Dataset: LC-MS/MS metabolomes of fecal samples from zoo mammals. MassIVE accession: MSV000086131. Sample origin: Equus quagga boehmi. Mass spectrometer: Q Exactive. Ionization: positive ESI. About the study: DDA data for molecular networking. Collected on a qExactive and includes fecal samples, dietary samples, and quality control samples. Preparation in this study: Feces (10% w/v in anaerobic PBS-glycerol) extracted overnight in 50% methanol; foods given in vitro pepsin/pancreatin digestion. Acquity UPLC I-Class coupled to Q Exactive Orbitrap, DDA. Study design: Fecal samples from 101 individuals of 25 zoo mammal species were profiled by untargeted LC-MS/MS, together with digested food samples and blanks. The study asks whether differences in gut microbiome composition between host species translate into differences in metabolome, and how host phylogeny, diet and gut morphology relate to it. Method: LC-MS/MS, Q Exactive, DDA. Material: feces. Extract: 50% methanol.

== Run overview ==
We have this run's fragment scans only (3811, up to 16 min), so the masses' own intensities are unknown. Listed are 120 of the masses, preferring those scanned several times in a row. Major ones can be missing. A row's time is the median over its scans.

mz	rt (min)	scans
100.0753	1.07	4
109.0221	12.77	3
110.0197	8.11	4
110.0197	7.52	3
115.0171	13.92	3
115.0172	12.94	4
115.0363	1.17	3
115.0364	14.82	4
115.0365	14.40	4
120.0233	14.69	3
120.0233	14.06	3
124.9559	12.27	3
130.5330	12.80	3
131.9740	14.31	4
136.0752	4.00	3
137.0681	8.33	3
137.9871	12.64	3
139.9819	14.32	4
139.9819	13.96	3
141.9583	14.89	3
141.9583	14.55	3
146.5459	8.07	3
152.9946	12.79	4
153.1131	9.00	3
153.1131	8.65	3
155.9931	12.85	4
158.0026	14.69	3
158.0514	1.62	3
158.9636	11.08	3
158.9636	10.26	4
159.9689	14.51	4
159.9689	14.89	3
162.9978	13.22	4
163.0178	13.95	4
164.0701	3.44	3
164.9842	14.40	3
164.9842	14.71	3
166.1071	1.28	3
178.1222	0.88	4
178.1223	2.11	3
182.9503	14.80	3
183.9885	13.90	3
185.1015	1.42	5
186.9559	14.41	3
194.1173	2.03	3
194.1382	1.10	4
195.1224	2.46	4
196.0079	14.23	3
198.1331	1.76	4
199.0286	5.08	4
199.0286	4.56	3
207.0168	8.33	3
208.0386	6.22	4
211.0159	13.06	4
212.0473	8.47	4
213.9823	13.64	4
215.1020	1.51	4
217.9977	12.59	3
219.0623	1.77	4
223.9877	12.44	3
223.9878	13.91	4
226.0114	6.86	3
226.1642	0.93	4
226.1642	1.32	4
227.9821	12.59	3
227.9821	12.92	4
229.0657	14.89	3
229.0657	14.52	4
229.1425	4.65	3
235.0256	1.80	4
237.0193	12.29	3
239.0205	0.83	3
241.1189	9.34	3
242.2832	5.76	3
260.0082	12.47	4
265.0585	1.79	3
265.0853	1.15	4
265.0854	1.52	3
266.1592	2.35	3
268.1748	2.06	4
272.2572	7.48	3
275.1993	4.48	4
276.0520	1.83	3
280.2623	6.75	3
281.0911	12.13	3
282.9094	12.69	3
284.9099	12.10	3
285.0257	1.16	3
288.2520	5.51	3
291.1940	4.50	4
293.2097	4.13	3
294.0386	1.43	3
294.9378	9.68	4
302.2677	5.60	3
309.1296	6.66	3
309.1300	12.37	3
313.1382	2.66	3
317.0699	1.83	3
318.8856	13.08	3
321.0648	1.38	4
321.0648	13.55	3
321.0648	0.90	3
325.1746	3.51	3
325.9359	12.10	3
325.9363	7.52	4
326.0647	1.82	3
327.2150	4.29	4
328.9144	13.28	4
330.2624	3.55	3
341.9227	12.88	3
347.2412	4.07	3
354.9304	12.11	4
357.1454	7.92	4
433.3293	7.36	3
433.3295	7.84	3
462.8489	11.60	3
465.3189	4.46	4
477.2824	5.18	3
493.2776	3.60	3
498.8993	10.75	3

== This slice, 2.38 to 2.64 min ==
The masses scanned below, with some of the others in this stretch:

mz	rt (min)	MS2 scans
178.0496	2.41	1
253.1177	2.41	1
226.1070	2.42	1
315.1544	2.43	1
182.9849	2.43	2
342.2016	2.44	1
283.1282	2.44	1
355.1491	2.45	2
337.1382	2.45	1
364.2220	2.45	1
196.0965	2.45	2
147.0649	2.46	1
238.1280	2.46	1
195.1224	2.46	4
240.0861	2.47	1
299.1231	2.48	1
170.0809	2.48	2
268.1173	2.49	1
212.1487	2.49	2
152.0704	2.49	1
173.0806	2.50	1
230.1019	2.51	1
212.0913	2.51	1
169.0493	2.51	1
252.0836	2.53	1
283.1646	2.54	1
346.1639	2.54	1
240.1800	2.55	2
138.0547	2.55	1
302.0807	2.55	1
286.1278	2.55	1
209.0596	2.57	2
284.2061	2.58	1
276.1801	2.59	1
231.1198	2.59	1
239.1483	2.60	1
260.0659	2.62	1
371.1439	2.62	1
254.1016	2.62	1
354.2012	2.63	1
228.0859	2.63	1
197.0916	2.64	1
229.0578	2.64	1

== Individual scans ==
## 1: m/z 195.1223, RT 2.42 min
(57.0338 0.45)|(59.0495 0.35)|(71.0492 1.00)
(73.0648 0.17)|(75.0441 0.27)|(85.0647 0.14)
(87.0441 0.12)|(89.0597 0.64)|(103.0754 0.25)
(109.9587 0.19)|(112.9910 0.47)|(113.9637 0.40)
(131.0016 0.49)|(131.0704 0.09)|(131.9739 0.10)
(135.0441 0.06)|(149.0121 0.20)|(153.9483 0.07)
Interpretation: Likely formula C8H18O5 ([M+H]+, ion C8H19O5+). Estimated probability 0.97.
Ranked candidates for C8H18O5 [M+H]+: 3-(2,3-dimethoxypropoxy)propane-1,2-diol, COCC(COCC(O)CO)OC 14%; 3-(3-hydroxy-2-methoxypropoxy)-2-methoxypropan-1-ol, COC(CO)COCC(CO)OC 5%; 1-(2-hydroxy-3-methoxypropoxy)-3-methoxypropan-2-ol, COCC(O)COCC(O)COC 4%; 2-(1-hydroxy-3-methoxypropan-2-yl)oxy-3-methoxypropan-1-ol, COCC(CO)OC(CO)COC 3%; 3-(1,3-dimethoxypropan-2-yloxy)propane-1,2-diol, COCC(COC)OCC(O)CO 3%; something else 71%

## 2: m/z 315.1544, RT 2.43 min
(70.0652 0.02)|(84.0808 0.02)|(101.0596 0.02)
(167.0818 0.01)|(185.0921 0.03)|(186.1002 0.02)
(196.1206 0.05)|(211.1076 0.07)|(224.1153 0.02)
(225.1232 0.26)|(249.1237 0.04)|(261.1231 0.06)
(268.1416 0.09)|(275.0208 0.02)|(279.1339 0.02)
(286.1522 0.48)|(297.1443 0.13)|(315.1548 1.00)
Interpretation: Likely formula C14H22N2O6 ([M+H]+, ion C14H23N2O6+). Estimated probability 0.90.

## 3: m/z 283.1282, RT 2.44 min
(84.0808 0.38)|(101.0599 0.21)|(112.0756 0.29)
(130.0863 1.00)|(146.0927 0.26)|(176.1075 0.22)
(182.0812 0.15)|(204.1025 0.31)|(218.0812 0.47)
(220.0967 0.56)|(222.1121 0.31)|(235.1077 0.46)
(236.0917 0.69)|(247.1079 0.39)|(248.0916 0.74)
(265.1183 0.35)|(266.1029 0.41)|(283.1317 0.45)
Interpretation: Assigned product ions: 248.0916 C13H14NO4+, 130.0863 C6H12NO2+. The ion is C13H19N2O5+. Estimated probability 0.92.

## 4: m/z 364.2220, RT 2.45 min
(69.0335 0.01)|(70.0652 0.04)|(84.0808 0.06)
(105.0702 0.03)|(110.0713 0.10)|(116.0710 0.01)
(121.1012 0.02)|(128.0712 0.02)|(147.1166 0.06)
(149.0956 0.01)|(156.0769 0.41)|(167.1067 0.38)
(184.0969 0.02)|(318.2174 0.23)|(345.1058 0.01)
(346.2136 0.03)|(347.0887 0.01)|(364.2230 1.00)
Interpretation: Likely formula C19H29N3O4 ([M+H]+, ion C19H30N3O4+). Estimated probability 0.86.

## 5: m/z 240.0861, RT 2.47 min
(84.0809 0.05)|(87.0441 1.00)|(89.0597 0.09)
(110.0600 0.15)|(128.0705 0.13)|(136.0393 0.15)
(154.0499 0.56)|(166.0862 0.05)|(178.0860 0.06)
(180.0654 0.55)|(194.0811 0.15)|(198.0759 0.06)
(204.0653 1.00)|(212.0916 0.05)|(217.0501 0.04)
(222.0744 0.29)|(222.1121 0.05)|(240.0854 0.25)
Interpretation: Likely formula C11H13NO5 ([M+H]+, ion C11H14NO5+). Estimated probability 0.96.

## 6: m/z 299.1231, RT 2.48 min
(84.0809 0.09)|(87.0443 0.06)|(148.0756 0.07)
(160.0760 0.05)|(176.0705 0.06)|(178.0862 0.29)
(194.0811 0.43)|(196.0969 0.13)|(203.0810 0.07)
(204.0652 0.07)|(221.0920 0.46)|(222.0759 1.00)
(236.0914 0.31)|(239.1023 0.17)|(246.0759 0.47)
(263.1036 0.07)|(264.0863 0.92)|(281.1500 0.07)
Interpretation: Peaks explained: 264.0863 C13H14NO5+, 222.0759 C11H12NO4+. The ion is C13H19N2O6+. Estimated probability 0.94.

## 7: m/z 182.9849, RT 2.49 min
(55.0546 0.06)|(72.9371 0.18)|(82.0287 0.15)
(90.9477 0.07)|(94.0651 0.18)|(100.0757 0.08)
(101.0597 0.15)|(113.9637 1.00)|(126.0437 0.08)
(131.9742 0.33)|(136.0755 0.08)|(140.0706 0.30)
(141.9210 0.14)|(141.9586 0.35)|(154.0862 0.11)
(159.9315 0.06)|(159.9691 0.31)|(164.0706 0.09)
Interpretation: Likely inorganic or metal-containing ion. This scan alone may not settle the call. Estimated probability 0.78.

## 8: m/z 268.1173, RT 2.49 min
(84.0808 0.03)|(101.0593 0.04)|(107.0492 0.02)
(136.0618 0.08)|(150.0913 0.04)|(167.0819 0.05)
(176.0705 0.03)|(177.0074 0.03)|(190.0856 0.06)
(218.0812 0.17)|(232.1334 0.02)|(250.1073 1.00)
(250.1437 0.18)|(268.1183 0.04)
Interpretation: Best ion formula, uncertain: C13H18NO5+. Estimated probability 0.84.

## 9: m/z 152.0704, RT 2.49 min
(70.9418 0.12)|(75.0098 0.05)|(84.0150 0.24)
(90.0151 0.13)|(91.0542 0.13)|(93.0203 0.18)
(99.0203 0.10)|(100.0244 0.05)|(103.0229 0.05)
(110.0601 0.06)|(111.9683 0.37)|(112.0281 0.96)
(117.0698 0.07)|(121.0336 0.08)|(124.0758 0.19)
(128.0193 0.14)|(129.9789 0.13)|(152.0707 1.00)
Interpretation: Best ion formula, uncertain: C8H10NO2+. This scan alone may not settle the call. Some main peaks are unassigned, so the spectrum may be mixed.

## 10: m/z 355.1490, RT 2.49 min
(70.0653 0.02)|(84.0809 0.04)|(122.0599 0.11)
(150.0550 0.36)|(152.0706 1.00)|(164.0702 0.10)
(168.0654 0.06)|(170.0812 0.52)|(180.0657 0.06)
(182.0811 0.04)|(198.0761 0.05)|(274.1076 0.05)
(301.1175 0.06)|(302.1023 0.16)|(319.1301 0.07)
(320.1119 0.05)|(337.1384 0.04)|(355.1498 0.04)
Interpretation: Assigned ions: 170.0812 C8H12NO3+, 152.0706 C8H10NO2+. Likely formula C16H22N2O7 ([M+H]+, ion C16H23N2O7+). Estimated probability 0.76.

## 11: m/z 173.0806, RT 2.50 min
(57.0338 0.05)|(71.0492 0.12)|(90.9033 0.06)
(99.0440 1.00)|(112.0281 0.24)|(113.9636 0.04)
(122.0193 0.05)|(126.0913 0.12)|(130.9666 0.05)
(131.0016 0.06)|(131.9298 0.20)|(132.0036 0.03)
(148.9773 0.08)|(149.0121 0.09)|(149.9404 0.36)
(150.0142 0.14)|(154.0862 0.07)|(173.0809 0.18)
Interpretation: Best ion formula, uncertain: C8H13O4+. The call may need more than this one scan. Estimated probability 0.69.

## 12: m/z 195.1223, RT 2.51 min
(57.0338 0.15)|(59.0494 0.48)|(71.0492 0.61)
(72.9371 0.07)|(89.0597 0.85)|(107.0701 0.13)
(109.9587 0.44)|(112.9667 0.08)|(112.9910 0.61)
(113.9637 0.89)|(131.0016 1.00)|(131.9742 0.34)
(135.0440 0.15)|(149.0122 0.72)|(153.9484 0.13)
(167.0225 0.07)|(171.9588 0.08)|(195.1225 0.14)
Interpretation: Best ion formula, uncertain: C8H19O5+. Some main peaks are unassigned, so the spectrum may be mixed.

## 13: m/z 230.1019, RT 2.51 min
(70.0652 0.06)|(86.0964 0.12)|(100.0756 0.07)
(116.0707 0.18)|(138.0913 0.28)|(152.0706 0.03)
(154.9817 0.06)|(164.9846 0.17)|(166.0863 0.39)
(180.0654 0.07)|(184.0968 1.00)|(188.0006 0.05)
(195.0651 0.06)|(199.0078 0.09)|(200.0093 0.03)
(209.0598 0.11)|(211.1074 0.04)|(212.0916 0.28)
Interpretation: Assigned product ions: 184.0968 C9H14NO3+, 166.0863 C9H12NO2+. Likely formula C10H15NO5 ([M+H]+, ion C10H16NO5+). Estimated probability 0.94.

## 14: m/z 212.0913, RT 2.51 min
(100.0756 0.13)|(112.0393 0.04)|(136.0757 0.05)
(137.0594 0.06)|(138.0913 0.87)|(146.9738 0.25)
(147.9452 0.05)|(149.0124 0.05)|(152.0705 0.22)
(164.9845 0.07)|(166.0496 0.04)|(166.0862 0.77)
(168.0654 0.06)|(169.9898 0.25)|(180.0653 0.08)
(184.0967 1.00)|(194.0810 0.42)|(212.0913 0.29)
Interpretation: Comes out with scan 13, and together they fit one molecule, C10H15NO5, as [M+H]+ there and [M+H-H2O]+ here. That would make the ion C10H14NO4+.

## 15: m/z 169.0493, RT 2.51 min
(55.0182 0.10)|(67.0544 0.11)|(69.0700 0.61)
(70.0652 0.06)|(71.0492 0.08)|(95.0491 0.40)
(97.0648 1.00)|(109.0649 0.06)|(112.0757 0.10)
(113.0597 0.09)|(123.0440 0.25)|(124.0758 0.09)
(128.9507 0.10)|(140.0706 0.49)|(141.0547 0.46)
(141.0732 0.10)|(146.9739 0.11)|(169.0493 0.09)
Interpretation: Assigned product ions: 97.0648 C6H9O+, 69.0700 C5H9+. The ion is C8H9O4+. Estimated probability 0.99.
Ranked candidates for C8H8O4 [M+H]+: Norcantharidin, O=C1OC(=O)C2C3CCC(O3)C12 11%; something else 89%

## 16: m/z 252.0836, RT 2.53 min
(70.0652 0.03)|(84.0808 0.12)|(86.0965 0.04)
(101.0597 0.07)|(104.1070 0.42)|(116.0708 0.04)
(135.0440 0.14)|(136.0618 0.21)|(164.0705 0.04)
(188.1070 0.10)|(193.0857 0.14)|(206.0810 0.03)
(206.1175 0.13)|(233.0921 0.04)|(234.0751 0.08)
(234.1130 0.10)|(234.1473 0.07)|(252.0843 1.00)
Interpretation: Elutes with scan 13, and together they fit one molecule, C10H15NO5, as [M+H]+ there and [M+Na]+ here. The ion is then C10H15NNaO5+.

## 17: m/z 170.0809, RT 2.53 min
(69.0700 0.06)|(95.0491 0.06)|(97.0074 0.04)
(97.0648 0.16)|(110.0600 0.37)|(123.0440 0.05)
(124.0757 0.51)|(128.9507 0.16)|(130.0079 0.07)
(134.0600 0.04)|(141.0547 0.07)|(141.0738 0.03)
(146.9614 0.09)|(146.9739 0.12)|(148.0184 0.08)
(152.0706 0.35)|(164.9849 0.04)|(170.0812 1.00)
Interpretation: Assigned ions: 152.0706 C8H10NO2+, 124.0757 C7H10NO+, 110.0600 C6H8NO+, 97.0648 C6H9O+. The ion is C8H12NO3+. Estimated probability 0.98.

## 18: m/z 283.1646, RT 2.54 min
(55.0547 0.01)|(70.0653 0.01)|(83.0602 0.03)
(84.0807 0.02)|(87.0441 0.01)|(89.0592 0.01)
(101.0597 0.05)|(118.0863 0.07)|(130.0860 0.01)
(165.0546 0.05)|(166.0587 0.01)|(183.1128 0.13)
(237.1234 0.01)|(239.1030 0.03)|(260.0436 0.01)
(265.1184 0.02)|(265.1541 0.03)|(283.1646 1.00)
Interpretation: Best ion formula, uncertain: C14H23N2O4+. Another ion of the same compound would help confirm this. Estimated probability 0.59.

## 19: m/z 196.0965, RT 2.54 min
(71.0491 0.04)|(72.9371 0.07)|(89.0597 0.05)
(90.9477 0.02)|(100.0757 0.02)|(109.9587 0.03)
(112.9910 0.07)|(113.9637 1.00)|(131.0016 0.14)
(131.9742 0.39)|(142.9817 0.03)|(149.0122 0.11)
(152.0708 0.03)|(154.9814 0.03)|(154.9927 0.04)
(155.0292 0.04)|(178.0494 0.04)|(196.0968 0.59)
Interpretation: Best ion formula, uncertain: C10H14NO3+. This scan alone may not settle the call. Some main peaks are unassigned, so the spectrum may be mixed.

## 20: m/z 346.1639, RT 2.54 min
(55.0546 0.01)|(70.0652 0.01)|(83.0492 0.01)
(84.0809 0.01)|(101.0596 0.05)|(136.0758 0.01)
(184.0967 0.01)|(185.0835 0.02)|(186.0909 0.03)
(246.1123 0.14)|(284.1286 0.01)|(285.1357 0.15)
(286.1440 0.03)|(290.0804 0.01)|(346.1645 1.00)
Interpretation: Peaks explained: 286.1440 C17H20NO3+, 246.1123 C14H16NO3+, 186.0909 C12H12NO+, 101.0596 C5H9O2+. Formula only (level 4): ion C19H24NO5+; adduct uncertain.

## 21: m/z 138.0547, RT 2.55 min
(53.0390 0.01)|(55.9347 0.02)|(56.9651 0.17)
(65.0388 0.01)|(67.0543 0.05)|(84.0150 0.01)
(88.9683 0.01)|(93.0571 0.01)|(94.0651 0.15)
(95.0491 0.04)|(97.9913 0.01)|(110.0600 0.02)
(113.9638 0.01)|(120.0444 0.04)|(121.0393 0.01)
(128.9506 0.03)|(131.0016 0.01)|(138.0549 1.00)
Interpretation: Fragment formulas: 94.0651 C6H8N+, 67.0543 C5H7+. The ion is C7H8NO2+. Estimated probability 1.00.

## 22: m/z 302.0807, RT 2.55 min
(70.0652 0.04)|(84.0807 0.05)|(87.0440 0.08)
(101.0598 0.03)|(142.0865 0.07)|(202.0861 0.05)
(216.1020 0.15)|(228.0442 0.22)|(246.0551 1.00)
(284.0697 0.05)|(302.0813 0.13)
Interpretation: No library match. Formula candidates: C19H12NO3+ 0.81. The first would be C19H11NO3 as [M+H]+. Low-mass fragments fit 142.0865 C7H12NO2+, 87.0440 C4H7O2+, 84.0807 C5H10N+.

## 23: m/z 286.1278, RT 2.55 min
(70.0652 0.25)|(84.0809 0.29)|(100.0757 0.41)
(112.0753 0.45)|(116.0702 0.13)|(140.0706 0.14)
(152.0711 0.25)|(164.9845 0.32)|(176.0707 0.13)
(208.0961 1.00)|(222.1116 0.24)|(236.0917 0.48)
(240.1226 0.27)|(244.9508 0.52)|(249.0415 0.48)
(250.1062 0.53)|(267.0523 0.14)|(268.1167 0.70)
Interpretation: Fragments: 240.1226 C12H18NO4+, 236.0917 C12H14NO4+, 208.0961 C11H14NO3+, 112.0753 C6H10NO+, 100.0757 C5H10NO+, 84.0809 C5H10N+. Likely formula C13H19NO6 ([M+H]+, ion C13H20NO6+). Estimated probability 0.84.
Ranked candidates for C13H19NO6 [M+H]+: COC1=C(N2C(=O)CCC2CO)CC(O)(CO)CC1=O 26%; something else 74%

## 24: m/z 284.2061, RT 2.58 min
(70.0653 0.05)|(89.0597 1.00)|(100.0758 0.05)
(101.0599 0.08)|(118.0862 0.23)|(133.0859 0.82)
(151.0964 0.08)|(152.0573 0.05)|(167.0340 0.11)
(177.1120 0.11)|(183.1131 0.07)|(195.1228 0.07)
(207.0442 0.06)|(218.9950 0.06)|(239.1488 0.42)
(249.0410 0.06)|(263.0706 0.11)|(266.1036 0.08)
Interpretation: Assigned product ions: 133.0859 C6H13O3+, 89.0597 C4H9O2+. The ion is C12H30NO6+. Estimated probability 0.94.

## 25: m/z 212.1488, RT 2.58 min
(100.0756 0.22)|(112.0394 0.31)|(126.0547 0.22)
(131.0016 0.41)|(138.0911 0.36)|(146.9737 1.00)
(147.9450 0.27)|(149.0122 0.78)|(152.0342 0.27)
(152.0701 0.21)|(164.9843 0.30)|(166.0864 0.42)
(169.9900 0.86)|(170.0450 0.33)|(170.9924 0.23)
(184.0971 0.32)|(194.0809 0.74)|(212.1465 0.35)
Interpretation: Appears at about the same time as scan 1, and together they fit one molecule, C8H18O5, as [M+H]+ there and [M+NH4]+ here. Without that clue: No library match. No confident formula.

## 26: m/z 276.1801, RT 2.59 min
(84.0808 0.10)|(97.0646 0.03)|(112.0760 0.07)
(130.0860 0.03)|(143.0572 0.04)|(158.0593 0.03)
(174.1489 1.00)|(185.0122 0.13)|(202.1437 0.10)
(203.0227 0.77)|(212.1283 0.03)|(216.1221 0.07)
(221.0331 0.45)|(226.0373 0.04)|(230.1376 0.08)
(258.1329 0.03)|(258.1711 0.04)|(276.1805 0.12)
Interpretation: Best ion formula, uncertain: C13H26NO5+. This scan alone may not settle the call.

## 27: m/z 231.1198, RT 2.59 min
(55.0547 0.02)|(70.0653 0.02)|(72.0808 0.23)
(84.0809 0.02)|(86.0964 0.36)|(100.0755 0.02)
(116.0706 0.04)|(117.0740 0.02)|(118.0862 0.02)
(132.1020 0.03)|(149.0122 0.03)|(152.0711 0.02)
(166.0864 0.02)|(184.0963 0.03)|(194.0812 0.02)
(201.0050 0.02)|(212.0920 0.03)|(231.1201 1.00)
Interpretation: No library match. No confident formula. Low-mass fragments fit 86.0964 C5H12N+, 72.0808 C4H10N+, 70.0653 C4H8N+. Commonly read as 86.0964 (leucine or isoleucine immonium), though other structures fit.

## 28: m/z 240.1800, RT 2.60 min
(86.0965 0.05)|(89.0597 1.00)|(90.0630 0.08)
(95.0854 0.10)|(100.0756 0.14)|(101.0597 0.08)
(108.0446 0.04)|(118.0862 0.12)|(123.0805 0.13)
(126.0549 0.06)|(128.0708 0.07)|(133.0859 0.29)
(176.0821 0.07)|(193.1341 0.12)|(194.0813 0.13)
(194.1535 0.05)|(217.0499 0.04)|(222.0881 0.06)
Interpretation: Likely 3,6,9,12-Tetraoxatetradecan-1-ol, CCOCCOCCOCCOCCO (C10H22O5, [M+NH4]+). This scan alone may not settle the call. Estimated probability 0.72.
Ranked candidates for C10H22O5 [M+NH4]+: 3,6,9,12-Tetraoxatetradecan-1-ol, CCOCCOCCOCCOCCO 72%; something else 28%

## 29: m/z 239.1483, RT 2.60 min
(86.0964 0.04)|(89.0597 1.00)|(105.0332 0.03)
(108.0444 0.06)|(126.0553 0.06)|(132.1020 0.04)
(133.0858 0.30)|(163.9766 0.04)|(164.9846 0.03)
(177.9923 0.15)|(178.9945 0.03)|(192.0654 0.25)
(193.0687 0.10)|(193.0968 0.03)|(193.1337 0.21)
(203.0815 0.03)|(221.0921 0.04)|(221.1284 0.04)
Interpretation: Assigned product ions: 133.0858 C6H13O3+, 89.0597 C4H9O2+. Likely formula C10H22O6 ([M+H]+, ion C10H23O6+). Estimated probability 0.95.
Ranked candidates for C10H22O6 [M+H]+: pentaethylene glycol, OCCOCCOCCOCCOCCO 43%; something else 57%

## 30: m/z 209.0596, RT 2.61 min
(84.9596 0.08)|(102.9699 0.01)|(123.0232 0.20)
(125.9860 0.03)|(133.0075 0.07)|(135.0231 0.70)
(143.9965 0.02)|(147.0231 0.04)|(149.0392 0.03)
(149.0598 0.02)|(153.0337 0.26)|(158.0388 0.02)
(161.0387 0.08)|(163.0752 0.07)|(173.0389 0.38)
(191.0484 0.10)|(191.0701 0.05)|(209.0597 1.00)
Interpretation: Best ion formula, uncertain: C14H9O2+. This scan alone may not settle the call. Estimated probability 0.55.

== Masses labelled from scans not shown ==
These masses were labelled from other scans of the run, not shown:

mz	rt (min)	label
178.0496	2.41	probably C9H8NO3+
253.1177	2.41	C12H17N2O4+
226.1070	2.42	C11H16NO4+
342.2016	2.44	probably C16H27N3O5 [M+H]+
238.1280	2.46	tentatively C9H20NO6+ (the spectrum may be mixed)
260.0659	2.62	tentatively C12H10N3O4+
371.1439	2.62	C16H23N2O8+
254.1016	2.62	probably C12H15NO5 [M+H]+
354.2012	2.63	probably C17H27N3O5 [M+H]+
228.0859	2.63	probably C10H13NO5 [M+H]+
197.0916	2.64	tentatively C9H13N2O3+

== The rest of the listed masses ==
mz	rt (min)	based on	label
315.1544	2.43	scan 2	probably C14H22N2O6 [M+H]+
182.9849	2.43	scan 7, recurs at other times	probably an inorganic or metal-containing ion (perhaps background, or a peak's tail)
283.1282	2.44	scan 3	C13H19N2O5+
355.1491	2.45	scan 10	probably C16H22N2O7 [M+H]+
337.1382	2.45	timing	probably [M+H-H2O]+ of the molecule that gives 355.1491 (C16H22N2O7)
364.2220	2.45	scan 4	probably C19H29N3O4 [M+H]+
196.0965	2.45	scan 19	tentatively C10H14NO3+ (the spectrum may be mixed)
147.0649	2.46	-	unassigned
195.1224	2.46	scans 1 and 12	probably C8H18O5 [M+H]+
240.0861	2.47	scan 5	probably C11H13NO5 [M+H]+
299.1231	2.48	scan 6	C13H19N2O6+
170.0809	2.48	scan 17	C8H12NO3+
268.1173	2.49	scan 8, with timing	probably [M+H-H2O]+ of the molecule that gives 286.1278 (C13H19NO6)
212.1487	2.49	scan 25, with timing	probably [M+NH4]+ of the molecule that gives 195.1224 (C8H18O5)
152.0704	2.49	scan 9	tentatively C8H10NO2+ (the spectrum may be mixed)
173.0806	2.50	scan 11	tentatively C8H13O4+
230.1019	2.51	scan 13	probably C10H15NO5 [M+H]+
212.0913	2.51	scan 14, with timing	probably [M+H-H2O]+ of the molecule that gives 230.1019 (C10H15NO5)
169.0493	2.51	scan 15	C8H9O4+
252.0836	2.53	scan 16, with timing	probably [M+Na]+ of the molecule that gives 230.1019 (C10H15NO5)
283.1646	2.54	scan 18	tentatively C14H23N2O4+
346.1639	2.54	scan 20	C19H24NO5+
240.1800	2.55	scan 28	likely 3,6,9,12-Tetraoxatetradecan-1-ol, C10H22O5 [M+NH4]+, usually a lab contaminant
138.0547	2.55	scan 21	C7H8NO2+
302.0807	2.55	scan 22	unassigned
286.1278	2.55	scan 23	probably C13H19NO6 [M+H]+
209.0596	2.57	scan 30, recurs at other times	tentatively C14H9O2+ (perhaps background, or a peak's tail)
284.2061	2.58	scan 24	C12H30NO6+
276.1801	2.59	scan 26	tentatively C13H26NO5+
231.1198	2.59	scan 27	unassigned
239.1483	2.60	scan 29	probably C10H22O6 [M+H]+
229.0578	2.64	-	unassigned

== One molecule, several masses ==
- At 2.45 min, 2 masses probably come from one molecule, C16H22N2O7: 355.1491 [M+H]+ and 337.1382 [M+H-H2O]+.
- At 2.46 min, 2 masses probably come from one molecule, C8H18O5: 195.1224 [M+H]+ and 212.1487 [M+NH4]+.
- At 2.51 min, 3 masses probably come from one molecule, C10H15NO5: 230.1019 [M+H]+, 252.0836 [M+Na]+ and 212.0913 [M+H-H2O]+.
- At 2.55 min, 2 masses probably come from one molecule, C13H19NO6: 286.1278 [M+H]+ and 268.1173 [M+H-H2O]+.